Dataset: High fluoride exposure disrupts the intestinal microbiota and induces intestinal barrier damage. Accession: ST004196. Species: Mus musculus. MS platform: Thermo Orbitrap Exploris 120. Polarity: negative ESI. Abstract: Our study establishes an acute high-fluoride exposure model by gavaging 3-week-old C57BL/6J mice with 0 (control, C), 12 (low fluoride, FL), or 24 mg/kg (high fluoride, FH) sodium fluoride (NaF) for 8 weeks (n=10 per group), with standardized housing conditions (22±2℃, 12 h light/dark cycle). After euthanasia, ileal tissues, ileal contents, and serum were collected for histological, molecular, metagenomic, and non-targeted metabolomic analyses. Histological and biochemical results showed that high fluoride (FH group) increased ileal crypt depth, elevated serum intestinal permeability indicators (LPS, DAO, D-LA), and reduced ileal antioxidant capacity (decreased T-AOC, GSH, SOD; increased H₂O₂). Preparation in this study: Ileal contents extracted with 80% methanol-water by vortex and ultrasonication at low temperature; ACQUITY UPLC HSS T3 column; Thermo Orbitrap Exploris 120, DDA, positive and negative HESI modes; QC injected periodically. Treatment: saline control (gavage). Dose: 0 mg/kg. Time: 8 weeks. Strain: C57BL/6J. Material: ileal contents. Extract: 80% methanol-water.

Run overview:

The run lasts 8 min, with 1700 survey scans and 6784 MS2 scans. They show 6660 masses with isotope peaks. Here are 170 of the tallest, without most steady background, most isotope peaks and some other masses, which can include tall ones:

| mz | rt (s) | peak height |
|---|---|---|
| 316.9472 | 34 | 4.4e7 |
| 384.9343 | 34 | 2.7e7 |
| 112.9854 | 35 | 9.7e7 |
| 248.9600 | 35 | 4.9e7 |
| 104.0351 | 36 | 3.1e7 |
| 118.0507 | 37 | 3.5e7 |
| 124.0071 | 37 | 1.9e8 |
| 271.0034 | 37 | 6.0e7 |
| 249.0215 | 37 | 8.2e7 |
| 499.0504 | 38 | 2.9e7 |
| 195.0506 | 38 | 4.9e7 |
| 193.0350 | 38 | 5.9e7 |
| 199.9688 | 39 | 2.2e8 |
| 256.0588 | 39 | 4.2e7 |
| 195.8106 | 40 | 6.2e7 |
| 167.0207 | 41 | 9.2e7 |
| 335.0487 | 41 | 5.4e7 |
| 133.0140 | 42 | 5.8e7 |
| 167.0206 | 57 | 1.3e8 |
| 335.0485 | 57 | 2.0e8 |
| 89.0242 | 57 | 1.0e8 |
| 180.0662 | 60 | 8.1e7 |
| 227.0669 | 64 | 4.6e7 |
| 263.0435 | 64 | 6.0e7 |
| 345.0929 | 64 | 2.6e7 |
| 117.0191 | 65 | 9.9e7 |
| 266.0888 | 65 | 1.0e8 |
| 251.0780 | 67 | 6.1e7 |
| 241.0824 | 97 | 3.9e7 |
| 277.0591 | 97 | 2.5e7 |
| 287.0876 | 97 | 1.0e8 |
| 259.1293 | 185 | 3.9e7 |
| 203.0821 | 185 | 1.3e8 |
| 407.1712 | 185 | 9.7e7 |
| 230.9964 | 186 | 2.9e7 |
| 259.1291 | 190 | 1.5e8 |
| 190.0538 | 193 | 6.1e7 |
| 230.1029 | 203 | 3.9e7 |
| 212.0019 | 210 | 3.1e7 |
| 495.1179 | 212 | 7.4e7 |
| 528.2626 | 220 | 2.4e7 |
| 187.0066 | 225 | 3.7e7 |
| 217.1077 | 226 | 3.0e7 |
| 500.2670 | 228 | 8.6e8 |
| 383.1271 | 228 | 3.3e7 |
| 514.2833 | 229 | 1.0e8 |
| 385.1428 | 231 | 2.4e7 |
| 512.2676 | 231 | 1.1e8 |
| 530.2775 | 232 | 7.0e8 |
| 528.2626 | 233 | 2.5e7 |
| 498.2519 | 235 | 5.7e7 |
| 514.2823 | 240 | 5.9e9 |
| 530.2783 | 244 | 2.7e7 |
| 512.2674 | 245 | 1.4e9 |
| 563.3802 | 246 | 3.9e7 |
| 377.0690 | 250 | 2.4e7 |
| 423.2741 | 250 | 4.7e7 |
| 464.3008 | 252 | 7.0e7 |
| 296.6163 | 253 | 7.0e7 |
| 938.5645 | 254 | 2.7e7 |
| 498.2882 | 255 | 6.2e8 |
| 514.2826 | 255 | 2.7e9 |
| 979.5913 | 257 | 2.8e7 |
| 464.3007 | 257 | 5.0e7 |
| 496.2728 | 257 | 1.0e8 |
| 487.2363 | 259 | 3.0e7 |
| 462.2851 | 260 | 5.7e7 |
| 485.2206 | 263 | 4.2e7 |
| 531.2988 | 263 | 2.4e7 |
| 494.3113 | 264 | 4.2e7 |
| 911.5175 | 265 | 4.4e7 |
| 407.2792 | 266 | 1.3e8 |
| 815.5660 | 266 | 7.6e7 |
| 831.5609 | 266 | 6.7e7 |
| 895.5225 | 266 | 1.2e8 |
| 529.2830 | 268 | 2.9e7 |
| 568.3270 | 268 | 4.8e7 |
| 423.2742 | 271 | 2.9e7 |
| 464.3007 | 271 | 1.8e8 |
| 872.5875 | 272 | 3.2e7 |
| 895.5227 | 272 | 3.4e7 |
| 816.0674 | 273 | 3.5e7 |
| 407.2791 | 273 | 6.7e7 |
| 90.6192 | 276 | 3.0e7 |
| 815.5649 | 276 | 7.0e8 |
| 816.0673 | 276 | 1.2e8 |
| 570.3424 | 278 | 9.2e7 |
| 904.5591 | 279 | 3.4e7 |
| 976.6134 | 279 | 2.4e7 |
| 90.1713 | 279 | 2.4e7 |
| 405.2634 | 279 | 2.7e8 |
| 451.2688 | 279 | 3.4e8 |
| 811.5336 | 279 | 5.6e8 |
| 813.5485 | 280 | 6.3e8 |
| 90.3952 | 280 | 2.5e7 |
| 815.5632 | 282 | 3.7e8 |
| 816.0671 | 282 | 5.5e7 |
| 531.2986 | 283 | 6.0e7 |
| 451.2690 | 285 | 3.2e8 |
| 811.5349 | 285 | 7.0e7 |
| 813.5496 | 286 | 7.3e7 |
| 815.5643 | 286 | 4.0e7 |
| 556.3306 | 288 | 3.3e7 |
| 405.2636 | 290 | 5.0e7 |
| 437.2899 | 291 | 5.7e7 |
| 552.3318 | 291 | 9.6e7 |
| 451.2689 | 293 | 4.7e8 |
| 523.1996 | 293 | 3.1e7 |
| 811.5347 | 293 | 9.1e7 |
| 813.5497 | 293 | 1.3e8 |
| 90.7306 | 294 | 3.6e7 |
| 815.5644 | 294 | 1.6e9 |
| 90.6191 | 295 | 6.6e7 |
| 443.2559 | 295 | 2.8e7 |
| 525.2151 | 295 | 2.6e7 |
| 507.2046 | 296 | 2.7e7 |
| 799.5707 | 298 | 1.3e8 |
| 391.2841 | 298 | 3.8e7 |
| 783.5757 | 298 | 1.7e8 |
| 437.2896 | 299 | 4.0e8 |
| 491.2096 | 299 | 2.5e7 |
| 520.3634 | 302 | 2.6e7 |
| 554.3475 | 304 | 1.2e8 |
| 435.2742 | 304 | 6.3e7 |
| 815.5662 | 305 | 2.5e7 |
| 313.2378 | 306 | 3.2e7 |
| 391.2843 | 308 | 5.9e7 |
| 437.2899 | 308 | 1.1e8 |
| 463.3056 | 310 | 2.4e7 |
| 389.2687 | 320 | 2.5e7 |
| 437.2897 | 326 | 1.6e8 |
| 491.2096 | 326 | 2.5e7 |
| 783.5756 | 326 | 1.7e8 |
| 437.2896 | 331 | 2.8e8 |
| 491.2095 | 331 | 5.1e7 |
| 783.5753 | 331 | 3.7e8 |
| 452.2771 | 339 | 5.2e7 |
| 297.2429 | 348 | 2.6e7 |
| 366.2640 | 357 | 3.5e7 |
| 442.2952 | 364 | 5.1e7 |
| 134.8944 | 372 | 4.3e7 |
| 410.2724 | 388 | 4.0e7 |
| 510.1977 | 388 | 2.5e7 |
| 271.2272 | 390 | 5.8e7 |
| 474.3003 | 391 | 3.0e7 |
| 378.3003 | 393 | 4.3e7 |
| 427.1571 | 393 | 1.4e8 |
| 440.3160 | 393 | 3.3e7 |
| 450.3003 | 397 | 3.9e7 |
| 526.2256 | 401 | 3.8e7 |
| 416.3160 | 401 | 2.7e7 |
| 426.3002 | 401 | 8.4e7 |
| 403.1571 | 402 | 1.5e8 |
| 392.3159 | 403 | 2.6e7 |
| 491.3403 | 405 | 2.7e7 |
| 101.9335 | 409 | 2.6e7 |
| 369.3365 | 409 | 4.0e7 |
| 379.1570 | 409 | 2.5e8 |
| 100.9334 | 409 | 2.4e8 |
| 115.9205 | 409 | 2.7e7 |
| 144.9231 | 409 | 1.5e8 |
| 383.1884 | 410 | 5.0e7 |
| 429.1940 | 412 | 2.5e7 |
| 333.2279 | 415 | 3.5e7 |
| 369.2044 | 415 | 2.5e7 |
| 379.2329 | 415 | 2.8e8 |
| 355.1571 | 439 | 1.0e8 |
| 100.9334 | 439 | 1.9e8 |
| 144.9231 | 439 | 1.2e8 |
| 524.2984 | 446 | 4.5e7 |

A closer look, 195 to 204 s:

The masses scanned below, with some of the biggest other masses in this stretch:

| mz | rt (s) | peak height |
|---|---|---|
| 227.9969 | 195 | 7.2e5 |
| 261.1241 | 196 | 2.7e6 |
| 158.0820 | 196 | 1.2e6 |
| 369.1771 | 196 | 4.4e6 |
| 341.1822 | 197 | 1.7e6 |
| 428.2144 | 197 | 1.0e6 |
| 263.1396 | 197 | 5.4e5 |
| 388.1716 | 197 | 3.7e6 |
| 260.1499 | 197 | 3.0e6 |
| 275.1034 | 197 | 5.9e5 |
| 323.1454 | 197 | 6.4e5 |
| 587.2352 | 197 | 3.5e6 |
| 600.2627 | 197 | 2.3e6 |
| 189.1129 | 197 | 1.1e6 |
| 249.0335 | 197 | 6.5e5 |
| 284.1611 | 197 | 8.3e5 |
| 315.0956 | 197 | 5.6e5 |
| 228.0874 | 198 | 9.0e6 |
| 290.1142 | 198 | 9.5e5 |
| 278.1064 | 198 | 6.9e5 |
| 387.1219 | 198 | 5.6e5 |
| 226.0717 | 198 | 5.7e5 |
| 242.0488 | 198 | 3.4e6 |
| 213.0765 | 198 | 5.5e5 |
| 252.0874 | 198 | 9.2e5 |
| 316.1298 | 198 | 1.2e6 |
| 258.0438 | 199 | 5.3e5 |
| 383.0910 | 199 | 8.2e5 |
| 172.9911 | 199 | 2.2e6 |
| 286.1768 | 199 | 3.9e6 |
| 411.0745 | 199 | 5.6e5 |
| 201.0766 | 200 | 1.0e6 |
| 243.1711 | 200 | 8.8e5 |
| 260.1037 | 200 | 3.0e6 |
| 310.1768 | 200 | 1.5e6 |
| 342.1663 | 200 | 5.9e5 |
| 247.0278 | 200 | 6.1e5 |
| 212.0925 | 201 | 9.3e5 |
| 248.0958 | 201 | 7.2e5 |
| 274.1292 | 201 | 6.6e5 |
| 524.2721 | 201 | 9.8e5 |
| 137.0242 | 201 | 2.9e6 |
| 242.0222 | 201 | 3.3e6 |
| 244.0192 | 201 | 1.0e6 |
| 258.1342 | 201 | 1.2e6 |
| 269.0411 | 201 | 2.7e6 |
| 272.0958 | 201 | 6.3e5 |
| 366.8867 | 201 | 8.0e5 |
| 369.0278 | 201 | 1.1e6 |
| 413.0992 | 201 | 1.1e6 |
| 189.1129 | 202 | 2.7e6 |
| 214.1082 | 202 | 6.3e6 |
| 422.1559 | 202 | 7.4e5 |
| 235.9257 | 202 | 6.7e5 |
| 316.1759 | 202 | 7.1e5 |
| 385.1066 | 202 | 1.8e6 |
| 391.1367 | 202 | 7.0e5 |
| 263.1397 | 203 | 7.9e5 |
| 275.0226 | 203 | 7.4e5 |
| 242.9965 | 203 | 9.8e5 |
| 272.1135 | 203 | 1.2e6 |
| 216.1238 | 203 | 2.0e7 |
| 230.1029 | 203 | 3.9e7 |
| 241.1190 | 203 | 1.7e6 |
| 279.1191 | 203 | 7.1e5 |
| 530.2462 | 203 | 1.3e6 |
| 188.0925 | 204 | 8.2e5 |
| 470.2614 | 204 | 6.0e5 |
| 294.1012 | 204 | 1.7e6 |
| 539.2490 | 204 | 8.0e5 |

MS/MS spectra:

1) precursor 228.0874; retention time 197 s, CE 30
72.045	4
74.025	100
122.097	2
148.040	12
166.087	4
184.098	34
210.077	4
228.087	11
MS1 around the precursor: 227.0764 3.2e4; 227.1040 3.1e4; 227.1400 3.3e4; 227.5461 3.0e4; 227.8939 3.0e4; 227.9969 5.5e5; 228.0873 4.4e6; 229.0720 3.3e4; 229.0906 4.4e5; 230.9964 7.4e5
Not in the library, but it fragments like Suberyl glycine (O=C(O)CCCCCCC(=O)NCC(=O)O) offset by -2.0157 = -H2. (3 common, 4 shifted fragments) Ion C10H14NO5-, neutral C10H15NO5. The formula is firmer than the structure.
Peaks: m/z 72.045 C3H6NO-; m/z 74.025 C2H4NO2-; m/z 166.087 C9H12NO2-; m/z 184.098 C9H14NO3-; m/z 210.077 C10H12NO4-; m/z 228.087 C10H14NO5- (precursor)

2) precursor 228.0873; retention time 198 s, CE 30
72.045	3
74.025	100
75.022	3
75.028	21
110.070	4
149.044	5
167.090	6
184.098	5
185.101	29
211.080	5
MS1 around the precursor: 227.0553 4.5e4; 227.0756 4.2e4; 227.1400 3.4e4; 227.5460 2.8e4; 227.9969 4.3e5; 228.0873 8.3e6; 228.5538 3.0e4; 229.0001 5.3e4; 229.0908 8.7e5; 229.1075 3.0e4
A weak lead: FA 8:2;O2 amide of glycine, C10H15NO5, [M-H]-. (p = 0.51).
Peaks: m/z 74.025 C2H4NO2-; m/z 184.098 C9H14NO3-

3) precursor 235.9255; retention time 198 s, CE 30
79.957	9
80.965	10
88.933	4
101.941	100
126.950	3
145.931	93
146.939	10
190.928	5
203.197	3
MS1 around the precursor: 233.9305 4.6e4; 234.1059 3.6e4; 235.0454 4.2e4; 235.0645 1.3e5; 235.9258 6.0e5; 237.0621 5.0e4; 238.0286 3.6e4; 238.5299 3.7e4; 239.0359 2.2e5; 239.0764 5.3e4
Reads as inorganic or metal-containing ion. (p = 0.80)

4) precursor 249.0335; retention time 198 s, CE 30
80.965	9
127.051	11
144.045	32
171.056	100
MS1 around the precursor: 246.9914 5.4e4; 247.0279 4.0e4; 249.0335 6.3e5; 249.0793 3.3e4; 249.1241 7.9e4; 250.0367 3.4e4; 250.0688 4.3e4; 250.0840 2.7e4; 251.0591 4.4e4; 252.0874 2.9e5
Best ion formula, uncertain: C11H9N2O3S-. (p = 0.85).
Peaks: m/z 80.965 HO3S-; m/z 144.045 C9H6NO-; m/z 171.056 C10H7N2O-

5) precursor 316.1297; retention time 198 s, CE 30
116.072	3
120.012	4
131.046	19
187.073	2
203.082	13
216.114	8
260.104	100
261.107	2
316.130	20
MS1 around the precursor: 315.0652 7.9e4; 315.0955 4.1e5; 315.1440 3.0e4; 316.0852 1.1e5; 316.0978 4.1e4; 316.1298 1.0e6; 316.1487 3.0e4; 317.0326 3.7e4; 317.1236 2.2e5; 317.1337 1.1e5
C16H18N3O4- fits the precursor's mass; [M-H]- of C16H19N3O4. Structure not assigned.
Peaks: m/z 131.046 C4H7N2O3-; m/z 203.082 C11H11N2O2-; m/z 216.114 C12H14N3O-; m/z 260.104 C13H14N3O3-; m/z 316.130 C16H18N3O4- (precursor)

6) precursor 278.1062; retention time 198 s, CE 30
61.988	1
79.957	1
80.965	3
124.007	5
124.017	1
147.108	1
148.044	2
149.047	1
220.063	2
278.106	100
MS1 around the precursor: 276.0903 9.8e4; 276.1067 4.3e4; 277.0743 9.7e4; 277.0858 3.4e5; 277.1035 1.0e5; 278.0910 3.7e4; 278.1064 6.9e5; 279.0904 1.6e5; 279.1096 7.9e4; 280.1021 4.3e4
Composition C11H20NO5S-; not identified further. (p = 0.98). Class: Fatty Acyls.
Peaks: m/z 80.965 HO3S-; m/z 124.007 C2H6NO3S-; m/z 124.017 C6H4O3-•; m/z 148.044 C5H10NO2S-; m/z 278.106 C11H20NO5S- (precursor)

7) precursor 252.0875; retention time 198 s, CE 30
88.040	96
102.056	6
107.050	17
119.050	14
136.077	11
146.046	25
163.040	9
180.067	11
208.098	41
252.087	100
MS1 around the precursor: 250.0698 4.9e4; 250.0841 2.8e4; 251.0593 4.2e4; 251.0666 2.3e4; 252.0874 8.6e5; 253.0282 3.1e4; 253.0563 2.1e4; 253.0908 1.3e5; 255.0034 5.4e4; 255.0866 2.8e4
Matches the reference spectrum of N-Lactoyl-tyrosine (N-Lac-Tyr). Formula C12H15NO5, ion [M-H]-, structure CC(O)C(O)=NC(Cc1ccc(O)cc1)C(=O)O.
Peaks: m/z 88.040 C3H6NO2-; m/z 102.056 C4H8NO2-; m/z 107.050 C7H7O-; m/z 119.050 C8H7O-; m/z 136.077 C8H10NO-; m/z 146.046 C5H8NO4-; m/z 163.040 C9H7O3-; m/z 180.067 C9H10NO3-; m/z 208.098 C11H14NO3-; m/z 252.087 C12H14NO5- (precursor)

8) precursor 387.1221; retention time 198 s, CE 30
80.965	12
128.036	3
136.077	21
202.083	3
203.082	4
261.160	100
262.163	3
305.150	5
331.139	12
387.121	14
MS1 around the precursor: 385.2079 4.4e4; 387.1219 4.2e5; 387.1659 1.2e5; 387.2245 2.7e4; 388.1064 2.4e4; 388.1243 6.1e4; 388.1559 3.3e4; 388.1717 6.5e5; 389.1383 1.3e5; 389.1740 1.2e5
Best ion formula, uncertain: C16H23N2O7S-. (p = 0.71).
Peaks: m/z 80.965 HO3S-; m/z 136.077 C8H10NO-; m/z 261.160 C15H21N2O2-; m/z 305.150 C16H21N2O4-; m/z 387.121 C16H23N2O7S- (precursor)

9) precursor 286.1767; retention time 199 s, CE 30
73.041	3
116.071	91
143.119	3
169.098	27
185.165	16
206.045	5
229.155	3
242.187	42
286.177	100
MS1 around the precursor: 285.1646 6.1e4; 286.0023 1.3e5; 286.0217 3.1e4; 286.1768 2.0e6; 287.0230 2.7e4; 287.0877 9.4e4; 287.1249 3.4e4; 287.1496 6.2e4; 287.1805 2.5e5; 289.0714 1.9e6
Composition C13H24N3O4-; not identified further. (p = 1.00).
Peaks: m/z 116.071 C5H10NO2-; m/z 169.098 C8H13N2O2-; m/z 185.165 C10H21N2O-; m/z 242.187 C12H24N3O2-; m/z 286.177 C13H24N3O4- (precursor)

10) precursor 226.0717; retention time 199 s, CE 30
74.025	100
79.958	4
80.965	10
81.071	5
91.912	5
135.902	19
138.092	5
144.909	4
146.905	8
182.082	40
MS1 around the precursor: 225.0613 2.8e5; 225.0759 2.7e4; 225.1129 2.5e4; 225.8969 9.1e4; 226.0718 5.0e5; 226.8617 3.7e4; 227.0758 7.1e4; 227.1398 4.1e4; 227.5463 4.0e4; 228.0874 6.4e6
Composition C10H12NO5-; not identified further. (p = 0.99).
Peaks: m/z 74.025 C2H4NO2-; m/z 81.071 C6H9-; m/z 138.092 C8H12NO-; m/z 182.082 C9H12NO3-

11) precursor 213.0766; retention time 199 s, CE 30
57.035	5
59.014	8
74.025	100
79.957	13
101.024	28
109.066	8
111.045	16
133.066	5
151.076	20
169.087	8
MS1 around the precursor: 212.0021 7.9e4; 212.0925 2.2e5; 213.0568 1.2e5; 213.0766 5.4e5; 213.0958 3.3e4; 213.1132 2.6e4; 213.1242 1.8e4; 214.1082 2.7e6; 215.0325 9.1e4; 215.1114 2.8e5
C10H13O5-; most likely C10H14O5 as [M-H]-. No structure assigned. Much of the strong signal is not assigned to this ion.

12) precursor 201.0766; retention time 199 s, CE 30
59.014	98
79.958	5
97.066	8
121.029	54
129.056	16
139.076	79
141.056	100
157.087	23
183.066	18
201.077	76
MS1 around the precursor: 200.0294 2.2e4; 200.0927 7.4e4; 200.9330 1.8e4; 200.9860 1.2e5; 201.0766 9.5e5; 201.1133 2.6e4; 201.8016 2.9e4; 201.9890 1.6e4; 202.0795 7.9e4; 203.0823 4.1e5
Composition C9H13O5-; not identified further. (p = 1.00).
Peaks: m/z 59.014 C2H3O2-; m/z 97.066 C6H9O-; m/z 121.029 C7H5O2-; m/z 129.056 C6H9O3-; m/z 139.076 C8H11O2-; m/z 141.056 C7H9O3-; m/z 157.087 C8H13O3-; m/z 183.066 C9H11O4-; m/z 201.077 C9H13O5- (precursor)

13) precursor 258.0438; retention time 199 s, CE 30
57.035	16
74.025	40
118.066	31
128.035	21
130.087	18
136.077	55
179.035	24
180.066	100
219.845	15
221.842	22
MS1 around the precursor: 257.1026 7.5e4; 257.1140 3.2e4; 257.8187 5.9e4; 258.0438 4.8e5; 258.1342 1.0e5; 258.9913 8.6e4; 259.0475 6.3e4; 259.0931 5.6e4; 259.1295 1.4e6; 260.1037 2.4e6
C10H12NO5S-; most likely C10H13NO5S as [M-H]-. No structure assigned. (p = 0.95).
Peaks: m/z 57.035 C3H5O-; m/z 74.025 C2H4NO2-; m/z 118.066 C8H8N-; m/z 128.035 C5H6NO3-; m/z 136.077 C8H10NO-; m/z 179.035 C9H7O4-; m/z 180.066 C9H10NO3-

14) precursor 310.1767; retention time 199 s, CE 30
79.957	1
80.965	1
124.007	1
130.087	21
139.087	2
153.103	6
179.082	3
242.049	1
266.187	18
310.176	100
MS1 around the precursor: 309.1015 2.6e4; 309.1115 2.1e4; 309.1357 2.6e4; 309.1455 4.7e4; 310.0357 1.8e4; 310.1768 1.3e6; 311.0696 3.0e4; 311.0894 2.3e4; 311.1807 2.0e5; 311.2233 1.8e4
C15H24N3O4-; most likely C15H25N3O4 as [M-H]-. No structure assigned. (p = 0.99).
Peaks: m/z 130.087 C6H12NO2-; m/z 139.087 C7H11N2O-; m/z 153.103 C8H13N2O-; m/z 179.082 C9H11N2O2-; m/z 266.187 C14H24N3O2-; m/z 310.176 C15H24N3O4- (precursor)

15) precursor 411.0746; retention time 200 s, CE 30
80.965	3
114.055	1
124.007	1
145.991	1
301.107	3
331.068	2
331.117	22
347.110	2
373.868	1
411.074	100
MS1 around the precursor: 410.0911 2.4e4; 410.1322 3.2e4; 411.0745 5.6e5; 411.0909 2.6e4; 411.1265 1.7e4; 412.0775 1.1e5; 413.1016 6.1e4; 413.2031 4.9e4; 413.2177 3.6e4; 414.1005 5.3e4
C18H19O9S-; most likely C18H20O9S as [M-H]-. No structure assigned. (p = 0.78).
Peaks: m/z 80.965 HO3S-; m/z 301.107 C17H17O5-; m/z 331.117 C18H19O6-; m/z 411.074 C18H19O9S- (precursor)

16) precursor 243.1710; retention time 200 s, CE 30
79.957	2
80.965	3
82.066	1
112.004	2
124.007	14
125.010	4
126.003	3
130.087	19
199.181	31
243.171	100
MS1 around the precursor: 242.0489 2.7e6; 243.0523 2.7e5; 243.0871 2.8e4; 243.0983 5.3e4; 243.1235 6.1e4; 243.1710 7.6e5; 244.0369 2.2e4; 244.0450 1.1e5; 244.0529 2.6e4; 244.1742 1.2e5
Tentatively Leucylleucine, CC(C)CC(N)C(=O)NC(CC(C)C)C(=O)O or a related isomer (C12H24N2O3, [M-H]-). (p = 0.64).
Chance of each structure for C12H24N2O3 [M-H]-: 16% Leucylleucine, CC(C)CC(N)C(=O)NC(CC(C)C)C(=O)O; 7% H-Leu-Ile-OH, CCC(C)C(NC(=O)C(N)CC(C)C)C(=O)O; 4% H-Ile-Leu-OH, CCC(C)C(N)C(=O)NC(CC(C)C)C(=O)O; 4% Isoleucylisoleucine, CCC(C)C(N)C(=O)NC(C(=O)O)C(C)CC; 69% other
Peaks: m/z 112.004 C4H2NO3-; m/z 130.087 C6H12NO2-; m/z 199.181 C11H23N2O-; m/z 243.171 C12H23N2O3- (precursor)

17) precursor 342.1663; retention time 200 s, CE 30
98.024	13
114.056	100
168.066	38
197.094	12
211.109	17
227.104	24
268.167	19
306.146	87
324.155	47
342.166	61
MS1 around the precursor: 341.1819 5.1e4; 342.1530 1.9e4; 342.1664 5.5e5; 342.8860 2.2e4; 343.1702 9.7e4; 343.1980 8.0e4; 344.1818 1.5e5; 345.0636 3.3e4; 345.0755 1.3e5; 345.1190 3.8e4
C15H24N3O6-; most likely C15H25N3O6 as [M-H]-. No structure assigned. (p = 0.90).
Peaks: m/z 98.024 C4H4NO2-; m/z 114.056 C5H8NO2-; m/z 168.066 C8H10NO3-; m/z 197.094 C9H13N2O3-; m/z 211.109 C10H15N2O3-; m/z 227.104 C10H15N2O4-; m/z 268.167 C13H22N3O3-; m/z 306.146 C15H20N3O4-; m/z 324.155 C15H22N3O5-; m/z 342.166 C15H24N3O6- (precursor)

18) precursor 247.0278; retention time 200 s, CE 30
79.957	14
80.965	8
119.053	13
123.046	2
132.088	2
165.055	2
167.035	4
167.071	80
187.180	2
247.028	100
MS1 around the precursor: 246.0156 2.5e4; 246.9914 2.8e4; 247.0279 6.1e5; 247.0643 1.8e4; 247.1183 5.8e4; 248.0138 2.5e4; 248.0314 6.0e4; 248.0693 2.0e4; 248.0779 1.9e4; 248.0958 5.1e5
C9H11O6S-; most likely C9H12O6S as [M-H]-. No structure assigned. (p = 0.99).
Peaks: m/z 80.965 HO3S-; m/z 167.035 C8H7O4-; m/z 167.071 C9H11O3-; m/z 247.028 C9H11O6S- (precursor)

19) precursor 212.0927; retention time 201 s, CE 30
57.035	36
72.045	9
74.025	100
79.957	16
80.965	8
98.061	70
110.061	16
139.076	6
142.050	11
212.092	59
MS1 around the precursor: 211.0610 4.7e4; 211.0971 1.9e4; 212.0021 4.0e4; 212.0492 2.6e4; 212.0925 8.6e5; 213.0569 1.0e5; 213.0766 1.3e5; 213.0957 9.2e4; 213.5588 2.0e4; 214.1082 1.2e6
Composition C10H14NO4-; not identified further. May be an in-source fragment. (p = 1.00).
Peaks: m/z 57.035 C3H5O-; m/z 72.045 C3H6NO-; m/z 74.025 C2H4NO2-; m/z 98.061 C5H8NO-; m/z 110.061 C6H8NO-; m/z 139.076 C8H11O2-; m/z 142.050 C6H8NO3-; m/z 212.092 C10H14NO4- (precursor)

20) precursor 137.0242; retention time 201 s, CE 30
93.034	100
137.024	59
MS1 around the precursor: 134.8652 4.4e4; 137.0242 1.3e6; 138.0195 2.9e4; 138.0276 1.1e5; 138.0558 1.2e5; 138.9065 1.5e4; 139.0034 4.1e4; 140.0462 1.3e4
Composition C7H5O3-; not identified further. May be an in-source fragment. (p = 1.00).
Peaks: m/z 93.034 C6H5O-; m/z 137.024 C7H5O3- (precursor)

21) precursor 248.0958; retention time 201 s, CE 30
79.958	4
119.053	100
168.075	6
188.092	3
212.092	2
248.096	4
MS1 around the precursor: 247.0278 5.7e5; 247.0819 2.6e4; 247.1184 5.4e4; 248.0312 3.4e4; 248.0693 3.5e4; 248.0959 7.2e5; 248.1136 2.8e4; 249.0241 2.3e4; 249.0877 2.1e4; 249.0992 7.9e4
C10H18NO4S-; most likely C10H19NO4S as [M-H]-. No structure assigned. (p = 0.97). Class: Carboxylic acids and derivatives.
Chance of each structure for C10H19NO4S [M-H]-: 15% N-acetylfelinine*, CC(=O)NC(CSC(C)(C)CCO)C(=O)O; 3% 2-acetamido-3-(5-hydroxypentylsulfanyl)propanoic acid, CC(=O)NC(CSCCCCCO)C(=O)O (in silico); 82% other
Peaks: m/z 119.053 C5H11OS-; m/z 248.096 C10H18NO4S- (precursor)

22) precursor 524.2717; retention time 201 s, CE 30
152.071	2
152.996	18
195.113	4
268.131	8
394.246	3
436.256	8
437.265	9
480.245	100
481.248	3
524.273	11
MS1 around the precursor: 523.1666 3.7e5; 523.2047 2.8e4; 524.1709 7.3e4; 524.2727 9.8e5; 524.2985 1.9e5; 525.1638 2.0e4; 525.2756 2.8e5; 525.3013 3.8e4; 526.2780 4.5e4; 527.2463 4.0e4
C24H38N5O8-; most likely C24H39N5O8 as [M-H]-. No structure assigned. (p = 0.96).
Peaks: m/z 195.113 C10H15N2O2-; m/z 436.256 C21H34N5O5-; m/z 437.265 C23H37N2O6-; m/z 480.245 C22H34N5O7-; m/z 524.273 C24H38N5O8- (precursor)

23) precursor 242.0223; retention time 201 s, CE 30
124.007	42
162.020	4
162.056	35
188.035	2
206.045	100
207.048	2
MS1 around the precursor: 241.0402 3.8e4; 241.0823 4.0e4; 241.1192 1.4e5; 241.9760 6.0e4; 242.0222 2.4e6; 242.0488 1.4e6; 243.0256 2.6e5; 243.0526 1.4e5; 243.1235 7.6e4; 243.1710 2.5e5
Composition C10H9ClNO4-; not identified further. (p = 0.99).
Peaks: m/z 162.056 C9H8NO2-; m/z 206.045 C10H8NO4-

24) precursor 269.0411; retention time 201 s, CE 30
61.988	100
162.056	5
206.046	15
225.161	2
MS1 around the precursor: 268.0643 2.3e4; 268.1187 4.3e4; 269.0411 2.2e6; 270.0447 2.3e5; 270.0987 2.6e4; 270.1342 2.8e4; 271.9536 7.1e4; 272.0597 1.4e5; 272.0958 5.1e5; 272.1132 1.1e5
Appears at about the same time as scan 23, and the two masses fit one molecule, C10H9NO4, as [M+Cl]- there and [M+NO3]- here. The ion is then C10H9N2O7-.
Peaks: m/z 162.056 C9H8NO2-

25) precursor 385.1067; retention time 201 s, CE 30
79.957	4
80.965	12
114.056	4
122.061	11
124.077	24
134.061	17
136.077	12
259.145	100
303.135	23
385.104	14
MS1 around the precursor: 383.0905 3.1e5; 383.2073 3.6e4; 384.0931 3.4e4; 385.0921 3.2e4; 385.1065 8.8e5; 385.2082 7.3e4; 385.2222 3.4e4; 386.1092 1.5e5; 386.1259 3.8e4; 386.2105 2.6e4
Level 4: C16H22N2O7S | [M-H]-.
Peaks: m/z 80.965 HO3S-; m/z 122.061 C7H8NO-; m/z 124.077 C7H10NO-; m/z 134.061 C8H8NO-; m/z 136.077 C8H10NO-; m/z 259.145 C15H19N2O2-; m/z 303.135 C16H19N2O4-; m/z 385.104 C16H21N2O7S- (precursor)

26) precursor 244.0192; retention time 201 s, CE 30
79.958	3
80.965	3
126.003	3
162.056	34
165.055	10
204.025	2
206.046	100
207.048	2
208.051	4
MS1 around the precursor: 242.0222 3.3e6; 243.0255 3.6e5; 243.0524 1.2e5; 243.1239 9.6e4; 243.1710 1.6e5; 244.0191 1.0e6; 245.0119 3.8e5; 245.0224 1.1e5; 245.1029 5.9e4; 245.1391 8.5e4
Composition C10H9ClNO4-; not identified further. The selected precursor is its M+2 isotope peak. (p = 0.97)

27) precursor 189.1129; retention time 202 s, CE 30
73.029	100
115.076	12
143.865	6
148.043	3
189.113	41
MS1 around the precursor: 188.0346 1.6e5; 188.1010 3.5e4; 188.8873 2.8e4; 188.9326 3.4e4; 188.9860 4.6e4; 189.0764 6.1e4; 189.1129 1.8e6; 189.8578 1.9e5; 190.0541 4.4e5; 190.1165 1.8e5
Composition C9H17O4-; not identified further. (p = 1.00).
Peaks: m/z 73.029 C3H5O2-; m/z 115.076 C6H11O2-; m/z 189.113 C9H17O4- (precursor)

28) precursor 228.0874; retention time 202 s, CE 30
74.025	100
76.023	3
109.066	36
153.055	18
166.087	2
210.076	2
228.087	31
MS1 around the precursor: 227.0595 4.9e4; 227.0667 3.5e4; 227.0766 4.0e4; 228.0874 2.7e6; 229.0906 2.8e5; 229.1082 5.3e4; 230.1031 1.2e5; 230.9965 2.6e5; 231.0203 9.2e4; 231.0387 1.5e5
A weak lead: FA 8:2;O2 amide of glycine, C10H15NO5, [M-H]-. (p = 0.57).
Peaks: m/z 74.025 C2H4NO2-; m/z 109.066 C7H9O-; m/z 153.055 C8H9O3-; m/z 228.087 C10H14NO5- (precursor)

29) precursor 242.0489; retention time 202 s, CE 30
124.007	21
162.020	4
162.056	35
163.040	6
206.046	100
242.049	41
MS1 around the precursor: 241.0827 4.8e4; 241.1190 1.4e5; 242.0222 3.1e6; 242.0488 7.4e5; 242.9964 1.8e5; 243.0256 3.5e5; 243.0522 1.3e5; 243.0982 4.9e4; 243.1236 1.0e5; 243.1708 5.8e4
Tentatively phenylacetyltaurine, O=C(Cc1ccccc1)NCCS(=O)(=O)O (C10H13NO4S, [M-H]-). (p = 0.65) The spectrum may be mixed.
Chance of each structure for C10H13NO4S [M-H]-: 65% phenylacetyltaurine, O=C(Cc1ccccc1)NCCS(=O)(=O)O; 35% other
Peaks: m/z 124.007 C2H6NO3S-; m/z 162.056 C9H8NO2-; m/z 163.040 C9H7O3-; m/z 206.046 C10H8NO4-; m/z 242.049 C10H12NO4S- (precursor)

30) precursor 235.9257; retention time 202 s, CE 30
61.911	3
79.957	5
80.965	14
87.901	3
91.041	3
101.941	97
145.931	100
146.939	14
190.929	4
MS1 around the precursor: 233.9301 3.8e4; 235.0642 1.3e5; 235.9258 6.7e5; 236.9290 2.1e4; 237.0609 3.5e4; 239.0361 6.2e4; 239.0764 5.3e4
Reads as inorganic or metal-containing ion. (p = 0.80)

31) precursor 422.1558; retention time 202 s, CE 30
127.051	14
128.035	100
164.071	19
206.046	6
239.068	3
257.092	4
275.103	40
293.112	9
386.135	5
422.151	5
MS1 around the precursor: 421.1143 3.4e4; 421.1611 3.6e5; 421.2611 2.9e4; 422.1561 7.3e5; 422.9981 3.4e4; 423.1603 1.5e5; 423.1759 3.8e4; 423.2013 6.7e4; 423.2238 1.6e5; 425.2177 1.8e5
Composition C19H24N3O8-; not identified further. (p = 1.00).
Peaks: m/z 127.051 C5H7N2O2-; m/z 128.035 C5H6NO3-; m/z 164.071 C9H10NO2-; m/z 206.046 C10H8NO4-; m/z 257.092 C14H13N2O3-; m/z 275.103 C14H15N2O4-; m/z 386.135 C19H20N3O6-; m/z 422.151 C19H24N3O8- (precursor)

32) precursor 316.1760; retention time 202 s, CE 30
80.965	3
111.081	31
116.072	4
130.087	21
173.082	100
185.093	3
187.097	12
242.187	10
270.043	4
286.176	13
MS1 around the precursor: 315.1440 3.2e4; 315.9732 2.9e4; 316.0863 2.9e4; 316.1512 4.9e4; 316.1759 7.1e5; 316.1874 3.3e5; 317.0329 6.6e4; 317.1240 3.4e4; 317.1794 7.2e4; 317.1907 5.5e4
C15H26NO6-; most likely C15H27NO6 as [M-H]-. No structure assigned. (p = 0.97).
Peaks: m/z 111.081 C7H11O-; m/z 116.072 C5H10NO2-; m/z 130.087 C6H12NO2-; m/z 173.082 C8H13O4-; m/z 187.097 C9H15O4-

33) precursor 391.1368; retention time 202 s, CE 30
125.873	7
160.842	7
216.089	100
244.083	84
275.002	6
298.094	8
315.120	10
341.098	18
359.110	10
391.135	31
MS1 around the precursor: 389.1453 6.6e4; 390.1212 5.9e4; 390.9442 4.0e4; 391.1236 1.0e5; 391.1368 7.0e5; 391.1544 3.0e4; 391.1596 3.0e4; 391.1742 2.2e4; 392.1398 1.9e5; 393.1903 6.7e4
[M-H]- of C16H20N6O6, probably COC(=O)NC(C(=O)OC)C(O)Cc1c(C)nc2n(C)c3nc[nH]c3c(=O)n12. (p = 0.73).
Chance of each structure for C16H20N6O6 [M-H]-: 73% COC(=O)NC(C(=O)OC)C(O)Cc1c(C)nc2n(C)c3nc[nH]c3c(=O)n12; 27% other
Peaks: m/z 216.089 C10H10N5O-; m/z 244.083 C11H10N5O2-; m/z 298.094 C14H12N5O3-; m/z 315.120 C14H15N6O3-; m/z 359.110 C15H15N6O5-; m/z 391.135 C16H19N6O6- (precursor)

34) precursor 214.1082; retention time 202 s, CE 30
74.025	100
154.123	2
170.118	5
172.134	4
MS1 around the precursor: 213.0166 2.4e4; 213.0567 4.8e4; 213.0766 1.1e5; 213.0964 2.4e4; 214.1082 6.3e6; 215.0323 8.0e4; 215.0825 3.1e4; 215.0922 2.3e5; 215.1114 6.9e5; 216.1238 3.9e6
C10H16NO4-; most likely C10H17NO4 as [M-H]-. No structure assigned. (p = 0.90).
Peaks: m/z 74.025 C2H4NO2-; m/z 170.118 C9H16NO2-

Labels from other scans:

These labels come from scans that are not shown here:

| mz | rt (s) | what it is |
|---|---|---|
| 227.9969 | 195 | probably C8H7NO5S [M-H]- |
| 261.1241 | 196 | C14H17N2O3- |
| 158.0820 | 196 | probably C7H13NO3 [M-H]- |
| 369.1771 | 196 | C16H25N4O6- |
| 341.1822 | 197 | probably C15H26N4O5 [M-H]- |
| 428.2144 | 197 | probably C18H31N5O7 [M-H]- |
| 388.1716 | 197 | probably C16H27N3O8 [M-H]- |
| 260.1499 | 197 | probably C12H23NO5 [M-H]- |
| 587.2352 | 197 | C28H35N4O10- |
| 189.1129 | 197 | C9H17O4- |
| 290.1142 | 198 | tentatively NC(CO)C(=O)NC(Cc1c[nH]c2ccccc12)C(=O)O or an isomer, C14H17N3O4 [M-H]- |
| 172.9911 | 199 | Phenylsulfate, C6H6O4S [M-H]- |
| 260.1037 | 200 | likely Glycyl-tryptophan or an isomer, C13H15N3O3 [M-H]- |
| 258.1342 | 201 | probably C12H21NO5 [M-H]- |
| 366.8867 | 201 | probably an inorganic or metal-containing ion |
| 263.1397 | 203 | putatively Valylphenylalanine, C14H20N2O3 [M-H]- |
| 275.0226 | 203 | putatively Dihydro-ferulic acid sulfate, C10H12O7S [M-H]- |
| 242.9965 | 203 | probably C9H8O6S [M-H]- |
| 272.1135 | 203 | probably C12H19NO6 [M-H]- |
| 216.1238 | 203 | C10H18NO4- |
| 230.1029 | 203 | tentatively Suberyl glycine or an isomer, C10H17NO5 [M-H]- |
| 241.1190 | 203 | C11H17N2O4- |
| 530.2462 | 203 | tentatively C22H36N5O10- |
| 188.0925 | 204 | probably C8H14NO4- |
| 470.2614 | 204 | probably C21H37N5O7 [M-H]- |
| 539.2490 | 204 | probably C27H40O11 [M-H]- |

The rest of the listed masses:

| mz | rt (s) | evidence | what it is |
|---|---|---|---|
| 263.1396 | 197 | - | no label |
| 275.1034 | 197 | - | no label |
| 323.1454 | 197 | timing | probably [M+NO3]- of the molecule that gives 260.1499 (C12H23NO5) |
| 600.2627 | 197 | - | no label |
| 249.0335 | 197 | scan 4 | tentatively C11H9N2O3S- |
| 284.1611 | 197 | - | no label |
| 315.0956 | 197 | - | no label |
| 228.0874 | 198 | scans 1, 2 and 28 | tentatively FA 8:2;O2 amide of glycine, C10H15NO5 [M-H]- |
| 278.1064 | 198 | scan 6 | C11H20NO5S- |
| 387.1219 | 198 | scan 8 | tentatively C16H23N2O7S- |
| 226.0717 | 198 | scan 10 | C10H12NO5- |
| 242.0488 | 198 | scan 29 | tentatively phenylacetyltaurine, C10H13NO4S [M-H]- (the spectrum may be mixed) |
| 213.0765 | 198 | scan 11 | probably C10H14O5 [M-H]- (the spectrum may be mixed) |
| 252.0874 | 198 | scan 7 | putatively N-Lactoyl-tyrosine (N-Lac-Tyr), C12H15NO5 [M-H]- |
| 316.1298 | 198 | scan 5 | probably C16H19N3O4 [M-H]- |
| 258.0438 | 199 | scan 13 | probably C10H13NO5S [M-H]- |
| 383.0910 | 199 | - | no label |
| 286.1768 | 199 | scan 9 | C13H24N3O4- |
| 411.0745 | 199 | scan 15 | probably C18H20O9S [M-H]- |
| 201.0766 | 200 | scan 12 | C9H13O5- |
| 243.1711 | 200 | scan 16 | tentatively Leucylleucine or an isomer, C12H24N2O3 [M-H]- |
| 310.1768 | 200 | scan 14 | probably C15H25N3O4 [M-H]- |
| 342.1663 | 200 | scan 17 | probably C15H25N3O6 [M-H]- |
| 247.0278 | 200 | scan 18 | probably C9H12O6S [M-H]- |
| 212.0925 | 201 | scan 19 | C10H14NO4- |
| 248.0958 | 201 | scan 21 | probably C10H19NO4S [M-H]- |
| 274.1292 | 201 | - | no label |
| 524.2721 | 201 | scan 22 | probably C24H39N5O8 [M-H]- |
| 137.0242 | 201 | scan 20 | C7H5O3- |
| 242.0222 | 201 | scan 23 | C10H9ClNO4-, which with 269.0411 and 413.0992 fits [M+Cl]- of C10H9NO4 |
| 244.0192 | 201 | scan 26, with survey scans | probably an isotope peak of 242.0222 |
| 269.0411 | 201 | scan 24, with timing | probably [M+NO3]- of the molecule that gives 242.0222 (C10H9NO4) |
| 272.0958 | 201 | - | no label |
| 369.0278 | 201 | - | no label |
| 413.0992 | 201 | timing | probably [2M-H]- of the molecule that gives 242.0222 (C10H9NO4) |
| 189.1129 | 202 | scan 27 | C9H17O4- |
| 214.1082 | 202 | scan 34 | probably C10H17NO4 [M-H]- |
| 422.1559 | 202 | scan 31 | C19H24N3O8- |
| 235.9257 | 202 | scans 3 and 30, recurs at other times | probably an inorganic or metal-containing ion (perhaps background, or a peak's tail) |
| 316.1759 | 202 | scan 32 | probably C15H27NO6 [M-H]- |
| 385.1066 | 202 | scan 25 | probably C16H22N2O7S [M-H]- |
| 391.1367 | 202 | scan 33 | likely COC(=O)NC(C(=O)OC)C(O)Cc1c(C)nc2n(C)c3nc[nH]c3c(=O)n12, C16H20N6O6 [M-H]- |
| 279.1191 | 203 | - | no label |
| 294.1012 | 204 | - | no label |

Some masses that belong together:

- At 197 s, 2 masses probably come from one molecule, C12H23NO5: 260.1499 [M-H]- and 323.1454 [M+NO3]-.
- At 201 s, 3 masses probably come from one molecule, C10H9NO4: 242.0222 [M+Cl]-, 269.0411 [M+NO3]- and 413.0992 [2M-H]-.